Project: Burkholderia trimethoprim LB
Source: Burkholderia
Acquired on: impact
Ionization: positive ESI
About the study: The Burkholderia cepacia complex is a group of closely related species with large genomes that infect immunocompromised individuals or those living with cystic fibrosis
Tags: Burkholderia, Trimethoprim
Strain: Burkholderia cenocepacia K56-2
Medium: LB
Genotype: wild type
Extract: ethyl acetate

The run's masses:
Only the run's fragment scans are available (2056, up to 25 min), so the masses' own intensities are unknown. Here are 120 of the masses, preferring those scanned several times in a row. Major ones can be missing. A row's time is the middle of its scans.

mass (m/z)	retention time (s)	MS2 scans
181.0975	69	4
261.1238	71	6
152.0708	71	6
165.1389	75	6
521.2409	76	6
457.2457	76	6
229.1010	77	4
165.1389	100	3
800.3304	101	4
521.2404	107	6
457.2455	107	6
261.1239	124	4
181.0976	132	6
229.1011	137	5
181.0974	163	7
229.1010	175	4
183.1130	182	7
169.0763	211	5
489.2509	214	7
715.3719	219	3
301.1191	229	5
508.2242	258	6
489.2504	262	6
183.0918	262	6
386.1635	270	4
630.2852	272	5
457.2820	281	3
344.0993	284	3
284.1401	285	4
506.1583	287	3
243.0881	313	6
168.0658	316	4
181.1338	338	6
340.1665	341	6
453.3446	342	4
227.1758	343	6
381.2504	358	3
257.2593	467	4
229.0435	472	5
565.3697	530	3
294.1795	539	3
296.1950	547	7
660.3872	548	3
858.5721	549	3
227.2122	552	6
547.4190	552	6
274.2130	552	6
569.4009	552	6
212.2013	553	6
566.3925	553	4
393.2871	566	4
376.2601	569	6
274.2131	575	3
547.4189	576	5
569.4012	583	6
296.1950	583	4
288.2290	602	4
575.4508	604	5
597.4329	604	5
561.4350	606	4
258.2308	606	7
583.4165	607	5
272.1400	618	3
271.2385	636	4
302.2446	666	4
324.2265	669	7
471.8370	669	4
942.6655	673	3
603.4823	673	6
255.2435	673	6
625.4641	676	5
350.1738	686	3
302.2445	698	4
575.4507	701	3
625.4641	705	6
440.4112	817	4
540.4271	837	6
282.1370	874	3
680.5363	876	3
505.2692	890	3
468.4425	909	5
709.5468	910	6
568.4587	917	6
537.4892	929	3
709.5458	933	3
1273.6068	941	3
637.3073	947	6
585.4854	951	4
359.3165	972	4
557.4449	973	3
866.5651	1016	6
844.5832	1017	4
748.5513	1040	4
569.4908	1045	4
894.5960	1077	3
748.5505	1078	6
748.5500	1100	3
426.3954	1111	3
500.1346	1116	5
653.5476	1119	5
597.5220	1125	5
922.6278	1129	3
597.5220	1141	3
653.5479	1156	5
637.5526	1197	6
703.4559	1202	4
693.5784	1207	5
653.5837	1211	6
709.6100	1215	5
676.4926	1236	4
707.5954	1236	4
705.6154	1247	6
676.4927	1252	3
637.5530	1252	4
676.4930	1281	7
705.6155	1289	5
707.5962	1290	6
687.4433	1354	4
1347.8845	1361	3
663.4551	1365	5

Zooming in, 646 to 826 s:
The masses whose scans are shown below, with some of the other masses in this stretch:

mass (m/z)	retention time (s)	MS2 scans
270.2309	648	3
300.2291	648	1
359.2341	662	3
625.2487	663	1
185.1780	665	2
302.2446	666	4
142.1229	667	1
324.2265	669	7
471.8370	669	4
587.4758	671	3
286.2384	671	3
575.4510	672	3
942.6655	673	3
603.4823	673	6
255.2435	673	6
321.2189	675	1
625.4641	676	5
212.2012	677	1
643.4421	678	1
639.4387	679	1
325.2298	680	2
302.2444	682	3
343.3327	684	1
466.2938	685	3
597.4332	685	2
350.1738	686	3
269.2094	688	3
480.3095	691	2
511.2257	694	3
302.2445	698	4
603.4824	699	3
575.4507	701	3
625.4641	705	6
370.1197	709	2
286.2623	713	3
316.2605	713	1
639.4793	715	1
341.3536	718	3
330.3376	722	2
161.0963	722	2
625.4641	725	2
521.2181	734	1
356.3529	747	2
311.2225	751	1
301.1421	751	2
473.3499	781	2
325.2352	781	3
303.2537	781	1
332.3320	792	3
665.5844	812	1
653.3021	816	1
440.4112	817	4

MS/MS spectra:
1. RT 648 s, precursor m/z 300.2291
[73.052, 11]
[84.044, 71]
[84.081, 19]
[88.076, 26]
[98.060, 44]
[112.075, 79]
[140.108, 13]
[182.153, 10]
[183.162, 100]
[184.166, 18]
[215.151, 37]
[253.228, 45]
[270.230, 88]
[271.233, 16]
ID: Assigned product ions: 112.075 C6H10NO+, 88.076 C4H10NO+, 84.081 C5H10N+. Level 3: related to the [M+H]+ ion of Fragin, CCCCCCCC(=O)NCC(C(C)C)[N+]([O-])=NO, with +C2H2 (+26.0157 Da). So [M+H]+ of C15H29N3O3. Suggests C2H2 more (two carbons and a double bond). The scaffold is a hypothesis.

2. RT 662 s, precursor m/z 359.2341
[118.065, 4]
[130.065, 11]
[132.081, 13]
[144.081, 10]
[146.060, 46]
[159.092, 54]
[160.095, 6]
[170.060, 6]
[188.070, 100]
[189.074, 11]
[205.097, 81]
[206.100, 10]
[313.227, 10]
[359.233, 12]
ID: Assigned product ions: 205.097 C11H13N2O2+, 188.070 C11H10NO2+, 159.092 C10H11N2+, 146.060 C9H8NO+. Putatively C10:0 N-Acyl Tryptophan (C21H30N2O3, [M+H]+): CCCCCCCCCC(=O)NC(Cc1c[nH]c2ccccc12)C(=O)O No standard was run, so an isomer is possible.

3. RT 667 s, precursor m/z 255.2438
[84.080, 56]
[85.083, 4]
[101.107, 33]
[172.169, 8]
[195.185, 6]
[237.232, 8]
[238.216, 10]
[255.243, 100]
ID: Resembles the [M+H]+ spectrum of a known compound (CCCCCCCCCC(=O)NCCCCCN, m/z 257.2587); the precursor differs by -H2. Ion C15H31N2O+, neutral C15H30N2O. Suggests two fewer hydrogens (one more ring or double bond). The formula is firmer than the structure.

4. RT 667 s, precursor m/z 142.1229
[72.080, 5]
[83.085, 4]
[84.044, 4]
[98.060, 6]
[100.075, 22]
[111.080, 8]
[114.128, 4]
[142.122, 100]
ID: Ion formula C8H16NO+; adduct and structure open. (p = 1.00)

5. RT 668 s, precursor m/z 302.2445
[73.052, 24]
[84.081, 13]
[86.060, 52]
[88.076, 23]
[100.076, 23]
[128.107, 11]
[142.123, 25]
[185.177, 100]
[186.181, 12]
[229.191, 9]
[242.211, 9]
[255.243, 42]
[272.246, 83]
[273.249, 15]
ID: Fragment formulas: 142.123 C8H16NO+, 86.060 C4H8NO+. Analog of Fragin (CCCCCCCC(=O)NCC(C(C)C)[N+]([O-])=NO); mass difference +28.0313, +C2H4. That gives C15H31N3O3 ([M+H]+). Suggests C2H4 more (chain two carbons longer, or two methyls).

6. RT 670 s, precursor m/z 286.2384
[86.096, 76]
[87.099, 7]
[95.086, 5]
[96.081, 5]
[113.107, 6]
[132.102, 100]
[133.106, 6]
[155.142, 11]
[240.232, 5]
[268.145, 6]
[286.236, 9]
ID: Ion formula C16H32NO3+; adduct and structure open. (p = 1.00)

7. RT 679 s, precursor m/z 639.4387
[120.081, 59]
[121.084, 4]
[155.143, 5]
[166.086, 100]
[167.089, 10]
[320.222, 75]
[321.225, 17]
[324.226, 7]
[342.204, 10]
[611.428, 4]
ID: Peaks explained: 342.204 C21H28NO3+, 320.222 C19H30NO3+, 166.086 C9H12NO2+, 155.143 C10H19O+, 120.081 C8H10N+. Ion formula C38H59N2O6+; adduct and structure open. (p = 0.97) Class: Carboxylic acids and derivatives.

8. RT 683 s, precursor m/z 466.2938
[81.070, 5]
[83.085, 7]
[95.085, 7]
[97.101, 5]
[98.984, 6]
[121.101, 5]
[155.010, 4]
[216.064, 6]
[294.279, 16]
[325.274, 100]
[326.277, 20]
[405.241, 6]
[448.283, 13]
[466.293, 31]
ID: Peaks explained: 448.283 C22H43NO6P+, 325.274 C20H37O3+, 294.279 C19H36NO+. Fragments are those of a lysophosphatidylethanolamine. Mass fits LPE 17:1, C22H44NO7P, as [M+H]+.

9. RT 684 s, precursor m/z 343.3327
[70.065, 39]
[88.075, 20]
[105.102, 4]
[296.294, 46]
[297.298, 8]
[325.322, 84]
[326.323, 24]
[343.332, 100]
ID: Likely formula C20H42N2O2 ([M+H]+, ion C20H43N2O2+). (p = 0.94)

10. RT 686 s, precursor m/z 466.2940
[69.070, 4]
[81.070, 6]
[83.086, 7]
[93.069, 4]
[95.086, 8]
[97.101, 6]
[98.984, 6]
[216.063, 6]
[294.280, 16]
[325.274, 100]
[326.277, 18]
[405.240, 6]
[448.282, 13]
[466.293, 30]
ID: Fragment formulas: 448.282 C22H43NO6P+, 325.274 C20H37O3+, 294.280 C19H36NO+, 95.086 C7H11+. [M+H]+ of LPE 17:1, C22H44NO7P (rule-based lipid annotation).

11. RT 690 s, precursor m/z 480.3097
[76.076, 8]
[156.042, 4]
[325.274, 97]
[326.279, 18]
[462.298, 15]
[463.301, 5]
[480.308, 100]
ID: Likely formula C23H46NO7P ([M+H]+, ion C23H47NO7P+). (p = 0.99).
Candidates for C23H46NO7P [M+H]+, with the chance of each: CCCCCCCC=CCCCCCCCC(=O)OCC(O)COP(=O)(O)OCCNC (in silico) 0.15; CCCCCCC1CC1CCCCCCCC(=O)OCC(O)COP(=O)(O)OCCNC (in silico) 0.04; not listed 0.81

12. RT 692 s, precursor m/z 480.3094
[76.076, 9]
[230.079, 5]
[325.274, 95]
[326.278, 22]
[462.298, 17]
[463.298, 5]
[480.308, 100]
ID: Likely formula C23H46NO7P ([M+H]+, ion C23H47NO7P+). (p = 0.99). Class: Glycerophospholipids.
Candidates for C23H46NO7P [M+H]+, with the chance of each: CCCCCCCC=CCCCCCCCC(=O)OCC(O)COP(=O)(O)OCCNC (in silico) 0.15; CCCCCCC1CC1CCCCCCCC(=O)OCC(O)COP(=O)(O)OCCNC (in silico) 0.04; not listed 0.81

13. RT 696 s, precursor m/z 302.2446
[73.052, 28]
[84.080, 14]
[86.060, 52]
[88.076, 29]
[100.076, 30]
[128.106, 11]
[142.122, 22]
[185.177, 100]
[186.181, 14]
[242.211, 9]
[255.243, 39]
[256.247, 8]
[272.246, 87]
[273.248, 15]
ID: Level 3: related to the [M+H]+ ion of Fragin, CCCCCCCC(=O)NCC(C(C)C)[N+]([O-])=NO, with +C2H4 (+28.0313 Da). So [M+H]+ of C15H31N3O3. Likely change: C2H4 more (chain two carbons longer, or two methyls).

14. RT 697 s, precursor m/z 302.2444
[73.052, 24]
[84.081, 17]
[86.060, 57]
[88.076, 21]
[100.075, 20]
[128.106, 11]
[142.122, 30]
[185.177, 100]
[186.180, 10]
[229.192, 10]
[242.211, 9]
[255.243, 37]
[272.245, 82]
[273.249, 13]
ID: Level 3: related to the [M+H]+ ion of Fragin, CCCCCCCC(=O)NCC(C(C)C)[N+]([O-])=NO, with +C2H4 (+28.0313 Da). That gives C15H31N3O3 ([M+H]+). Suggests C2H4 more (chain two carbons longer, or two methyls).

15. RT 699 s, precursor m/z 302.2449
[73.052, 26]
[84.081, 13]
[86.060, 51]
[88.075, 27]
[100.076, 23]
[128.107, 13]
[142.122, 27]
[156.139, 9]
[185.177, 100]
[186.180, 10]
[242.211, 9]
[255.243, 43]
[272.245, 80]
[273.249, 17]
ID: Assigned product ions: 142.122 C8H16NO+, 100.076 C5H10NO+, 88.075 C4H10NO+, 86.060 C4H8NO+. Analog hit: Fragin | CCCCCCCC(=O)NCC(C(C)C)[N+]([O-])=NO | [M+H]+ | delta +28.0313 | +C2H4. Likely C15H31N3O3, observed as [M+H]+. Suggests C2H4 more (chain two carbons longer, or two methyls).

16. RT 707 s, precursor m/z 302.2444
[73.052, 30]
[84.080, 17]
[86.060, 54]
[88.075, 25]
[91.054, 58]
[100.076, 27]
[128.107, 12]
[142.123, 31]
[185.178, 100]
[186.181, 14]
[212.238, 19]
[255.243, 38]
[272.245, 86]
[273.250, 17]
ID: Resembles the [M+H]+ spectrum of Fragin (CCCCCCCC(=O)NCC(C(C)C)[N+]([O-])=NO, m/z 274.2125); the precursor differs by +C2H4. Likely C15H31N3O3, observed as [M+H]+. Likely change: C2H4 more (chain two carbons longer, or two methyls). The formula is firmer than the structure.

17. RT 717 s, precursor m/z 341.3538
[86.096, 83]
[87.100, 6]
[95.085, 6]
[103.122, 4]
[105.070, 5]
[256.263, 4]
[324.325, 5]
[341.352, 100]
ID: Peaks explained: 324.325 C21H42NO+, 256.263 C16H34NO+, 105.070 C8H9+, 103.122 C5H15N2+, 95.085 C7H11+, 86.096 C5H12N+. Likely formula C21H44N2O ([M+H]+, ion C21H45N2O+). (p = 0.99).
Candidates for C21H44N2O [M+H]+, with the chance of each: N-(5-aminopentyl)hexadecanamide, CCCCCCCCCCCCCCCC(=O)NCCCCCN (in silico) 0.11; not listed 0.89

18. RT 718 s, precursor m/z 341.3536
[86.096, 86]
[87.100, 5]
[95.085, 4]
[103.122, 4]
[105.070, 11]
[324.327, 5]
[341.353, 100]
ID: Assigned product ions: 324.327 C21H42NO+, 105.070 C8H9+, 86.096 C5H12N+. Likely formula C21H44N2O ([M+H]+, ion C21H45N2O+). (p = 0.99). Class: Fatty Acyls.
Candidates for C21H44N2O [M+H]+, with the chance of each: N-(5-aminopentyl)hexadecanamide, CCCCCCCCCCCCCCCC(=O)NCCCCCN (in silico) 0.11; not listed 0.89

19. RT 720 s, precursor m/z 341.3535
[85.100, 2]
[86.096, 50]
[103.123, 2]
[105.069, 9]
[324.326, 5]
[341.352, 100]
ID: Likely formula C21H44N2O ([M+H]+, ion C21H45N2O+). (p = 0.97).
Candidates for C21H44N2O [M+H]+, with the chance of each: N-(5-aminopentyl)hexadecanamide, CCCCCCCCCCCCCCCC(=O)NCCCCCN (in silico) 0.10; not listed 0.90

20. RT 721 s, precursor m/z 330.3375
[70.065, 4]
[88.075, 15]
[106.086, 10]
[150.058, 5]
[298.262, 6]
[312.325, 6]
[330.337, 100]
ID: Ion formula C20H44NO2+; adduct and structure open. (p = 1.00)

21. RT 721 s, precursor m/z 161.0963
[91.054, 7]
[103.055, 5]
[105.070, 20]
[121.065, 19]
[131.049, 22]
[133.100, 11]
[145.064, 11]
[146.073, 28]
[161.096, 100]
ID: Fragment formulas: 131.049 C9H7O+, 105.070 C8H9+. Ion formula C11H13O+; adduct and structure open. (p = 1.00).
Candidates, with the chance of each: 2,8-dimethyl-3,4-dihydro-2H-chromen-4-ol, Cc1cccc2c1OC(C)CC2O as [M+H-H2O]+ 0.04; 2,6-dimethyl-2H-chromene, Cc1ccc2c(c1)C=CC(C)O2 as [M+H]+ 0.03; 2,7-dimethyl-2H-chromene, Cc1ccc2c(c1)OC(C)C=C2 as [M+H]+ 0.03; Cc1ccc2c(c1)C(O)C(C)CO2 as [M+H-H2O]+ (in silico) 0.03; not listed 0.87

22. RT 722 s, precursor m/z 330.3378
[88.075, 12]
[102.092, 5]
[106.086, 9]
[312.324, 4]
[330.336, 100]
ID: Ion formula C20H44NO2+; adduct and structure open. (p = 1.00)

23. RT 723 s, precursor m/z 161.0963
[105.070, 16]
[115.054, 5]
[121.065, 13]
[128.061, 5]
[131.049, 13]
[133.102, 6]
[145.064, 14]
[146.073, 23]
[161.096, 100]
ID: Peaks explained: 145.064 C10H9O+, 133.102 C10H13+, 131.049 C9H7O+, 121.065 C8H9O+, 115.054 C9H7+, 105.070 C8H9+. Ion formula C11H13O+; adduct and structure open. (p = 1.00)

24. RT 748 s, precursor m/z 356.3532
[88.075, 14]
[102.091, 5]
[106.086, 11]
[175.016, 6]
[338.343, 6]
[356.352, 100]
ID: Fragment formulas: 338.343 C22H44NO+, 106.086 C4H12NO2+, 88.075 C4H10NO+. Likely formula C22H45NO2 ([M+H]+, ion C22H46NO2+). (p = 0.73).
Candidates for C22H45NO2 [M+H]+, with the chance of each: n-oleyldiethanolamine, CCCCCCCCC=CCCCCCCCCN(CCO)CCO 0.27; not listed 0.73

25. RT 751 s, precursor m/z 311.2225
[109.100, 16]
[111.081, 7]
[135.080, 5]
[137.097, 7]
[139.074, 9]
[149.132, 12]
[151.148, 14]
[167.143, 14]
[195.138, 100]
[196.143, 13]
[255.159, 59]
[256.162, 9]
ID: Likely formula C18H30O4 ([M+H]+, ion C18H31O4+). (p = 0.92)

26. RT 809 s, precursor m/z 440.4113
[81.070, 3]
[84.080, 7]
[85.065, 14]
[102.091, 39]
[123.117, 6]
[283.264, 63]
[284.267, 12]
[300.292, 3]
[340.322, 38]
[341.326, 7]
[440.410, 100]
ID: Likely formula C27H53NO3 ([M+H]+, ion C27H54NO3+). (p = 0.94).
Candidates for C27H53NO3 [M+H]+, with the chance of each: CCCCCCCCCCCCCCCC(=O)OCCN1C(C)(C)CC(O)CC1(C)C (in silico) 0.21; not listed 0.79

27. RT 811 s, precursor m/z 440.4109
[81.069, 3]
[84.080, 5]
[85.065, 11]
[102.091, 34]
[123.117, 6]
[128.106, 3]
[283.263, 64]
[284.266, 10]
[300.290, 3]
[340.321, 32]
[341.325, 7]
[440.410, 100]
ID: Likely formula C27H53NO3 ([M+H]+, ion C27H54NO3+). (p = 0.95).
Candidates for C27H53NO3 [M+H]+, with the chance of each: CCCCCCCCCCCCCCCC(=O)OCCN1C(C)(C)CC(O)CC1(C)C (in silico) 0.20; not listed 0.80

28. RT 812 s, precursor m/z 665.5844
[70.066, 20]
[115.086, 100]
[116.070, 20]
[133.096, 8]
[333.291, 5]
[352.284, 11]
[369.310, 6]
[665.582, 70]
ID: Likely formula C40H76N2O5 ([M+H]+, ion C40H77N2O5+). (p = 0.98).
Candidates for C40H76N2O5 [M+H]+, with the chance of each: CCCCCCCCCCCCCC(CC(=O)NC(CCCN)C(=O)O)OC(=O)CCCCCCCCCC1CC1CCCCCC 0.47; CCCCCCCCCC=CCCCCCCCC(=O)OC(CCCCCCCC)CCCCCCC(=O)NC(CCCN)C(=O)O 0.12; CCCCCCC=CCCCCCCCC(=O)OC(CCCCCCCCCC)CCCCCCCC(=O)NC(CCCN)C(=O)O 0.03; not listed 0.38

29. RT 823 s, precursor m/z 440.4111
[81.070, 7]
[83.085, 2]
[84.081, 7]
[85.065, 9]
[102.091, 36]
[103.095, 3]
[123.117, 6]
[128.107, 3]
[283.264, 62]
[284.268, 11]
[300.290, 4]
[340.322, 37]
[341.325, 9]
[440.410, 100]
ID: Fragments: 340.322 C21H42NO2+, 283.264 C18H35O2+, 102.091 C5H12NO+. Likely formula C27H53NO3 ([M+H]+, ion C27H54NO3+). (p = 0.95).
Candidates for C27H53NO3 [M+H]+, with the chance of each: CCCCCCCCCCCCCCCC(=O)OCCN1C(C)(C)CC(O)CC1(C)C (in silico) 0.20; not listed 0.80

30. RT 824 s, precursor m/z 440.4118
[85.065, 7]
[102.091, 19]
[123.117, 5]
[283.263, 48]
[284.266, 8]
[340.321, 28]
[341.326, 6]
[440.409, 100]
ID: Likely formula C27H53NO3 ([M+H]+, ion C27H54NO3+). (p = 0.95). Class: Fatty Acyls.
Candidates for C27H53NO3 [M+H]+, with the chance of each: CCCCCCCCCCCCCCCC(=O)OCCN1C(C)(C)CC(O)CC1(C)C (in silico) 0.21; not listed 0.79

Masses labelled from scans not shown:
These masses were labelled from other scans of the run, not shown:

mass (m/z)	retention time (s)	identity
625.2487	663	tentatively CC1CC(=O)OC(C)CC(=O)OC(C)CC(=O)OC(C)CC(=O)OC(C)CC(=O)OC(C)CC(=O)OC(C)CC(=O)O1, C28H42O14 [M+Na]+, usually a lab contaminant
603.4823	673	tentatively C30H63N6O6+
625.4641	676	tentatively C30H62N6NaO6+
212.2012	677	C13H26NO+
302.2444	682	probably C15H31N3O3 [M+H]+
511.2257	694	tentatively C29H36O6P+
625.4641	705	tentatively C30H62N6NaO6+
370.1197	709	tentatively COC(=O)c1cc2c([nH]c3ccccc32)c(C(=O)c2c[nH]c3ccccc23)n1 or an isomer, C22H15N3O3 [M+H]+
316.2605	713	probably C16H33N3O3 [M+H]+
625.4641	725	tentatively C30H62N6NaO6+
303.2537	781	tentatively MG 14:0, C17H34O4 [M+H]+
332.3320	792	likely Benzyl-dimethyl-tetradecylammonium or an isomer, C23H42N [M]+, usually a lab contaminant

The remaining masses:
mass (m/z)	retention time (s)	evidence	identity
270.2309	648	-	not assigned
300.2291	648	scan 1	probably C15H29N3O3 [M+H]+
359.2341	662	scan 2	putatively C10:0 N-Acyl Tryptophan, C21H30N2O3 [M+H]+
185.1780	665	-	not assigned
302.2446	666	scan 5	probably C15H31N3O3 [M+H]+
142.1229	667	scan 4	C8H16NO+
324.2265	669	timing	probably [M+Na]+ of the molecule that gives 302.2446 (C15H31N3O3)
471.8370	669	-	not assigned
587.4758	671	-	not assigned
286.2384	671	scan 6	C16H32NO3+
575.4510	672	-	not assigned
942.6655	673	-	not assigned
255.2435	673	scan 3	probably C15H30N2O [M+H]+
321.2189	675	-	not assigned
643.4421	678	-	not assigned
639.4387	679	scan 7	C38H59N2O6+
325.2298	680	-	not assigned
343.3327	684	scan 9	probably C20H42N2O2 [M+H]+
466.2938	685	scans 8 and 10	LPE 17:1, C22H44NO7P [M+H]+
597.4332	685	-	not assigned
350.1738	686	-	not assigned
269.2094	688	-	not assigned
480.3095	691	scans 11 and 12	probably C23H46NO7P [M+H]+
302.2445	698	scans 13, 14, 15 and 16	probably C15H31N3O3 [M+H]+
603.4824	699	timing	probably [2M+H]+ of the molecule that gives 302.2445 (C15H31N3O3)
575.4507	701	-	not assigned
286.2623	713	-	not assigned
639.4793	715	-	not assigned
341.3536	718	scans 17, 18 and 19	probably C21H44N2O [M+H]+
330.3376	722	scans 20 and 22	C20H44NO2+
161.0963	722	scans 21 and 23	C11H13O+
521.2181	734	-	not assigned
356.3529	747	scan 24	probably C22H45NO2 [M+H]+
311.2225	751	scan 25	probably C18H30O4 [M+H]+
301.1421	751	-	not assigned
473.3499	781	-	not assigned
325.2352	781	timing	probably [M+Na]+ of the molecule that gives 303.2537 (tentatively MG 14:0)
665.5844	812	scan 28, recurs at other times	probably C40H76N2O5 [M+H]+ (perhaps background, or a peak's tail)
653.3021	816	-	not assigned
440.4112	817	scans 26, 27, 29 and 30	probably C27H53NO3 [M+H]+

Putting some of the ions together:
- At 666 s, 2 masses probably come from one molecule, C15H31N3O3: 302.2446 [M+H]+ and 324.2265 [M+Na]+.
- At 698 s, 2 masses probably come from one molecule, C15H31N3O3: 302.2445 [M+H]+ and 603.4824 [2M+H]+.
- At 781 s, 2 masses probably come from one molecule, tentatively MG 14:0 (C17H34O4): 303.2537 [M+H]+ and 325.2352 [M+Na]+.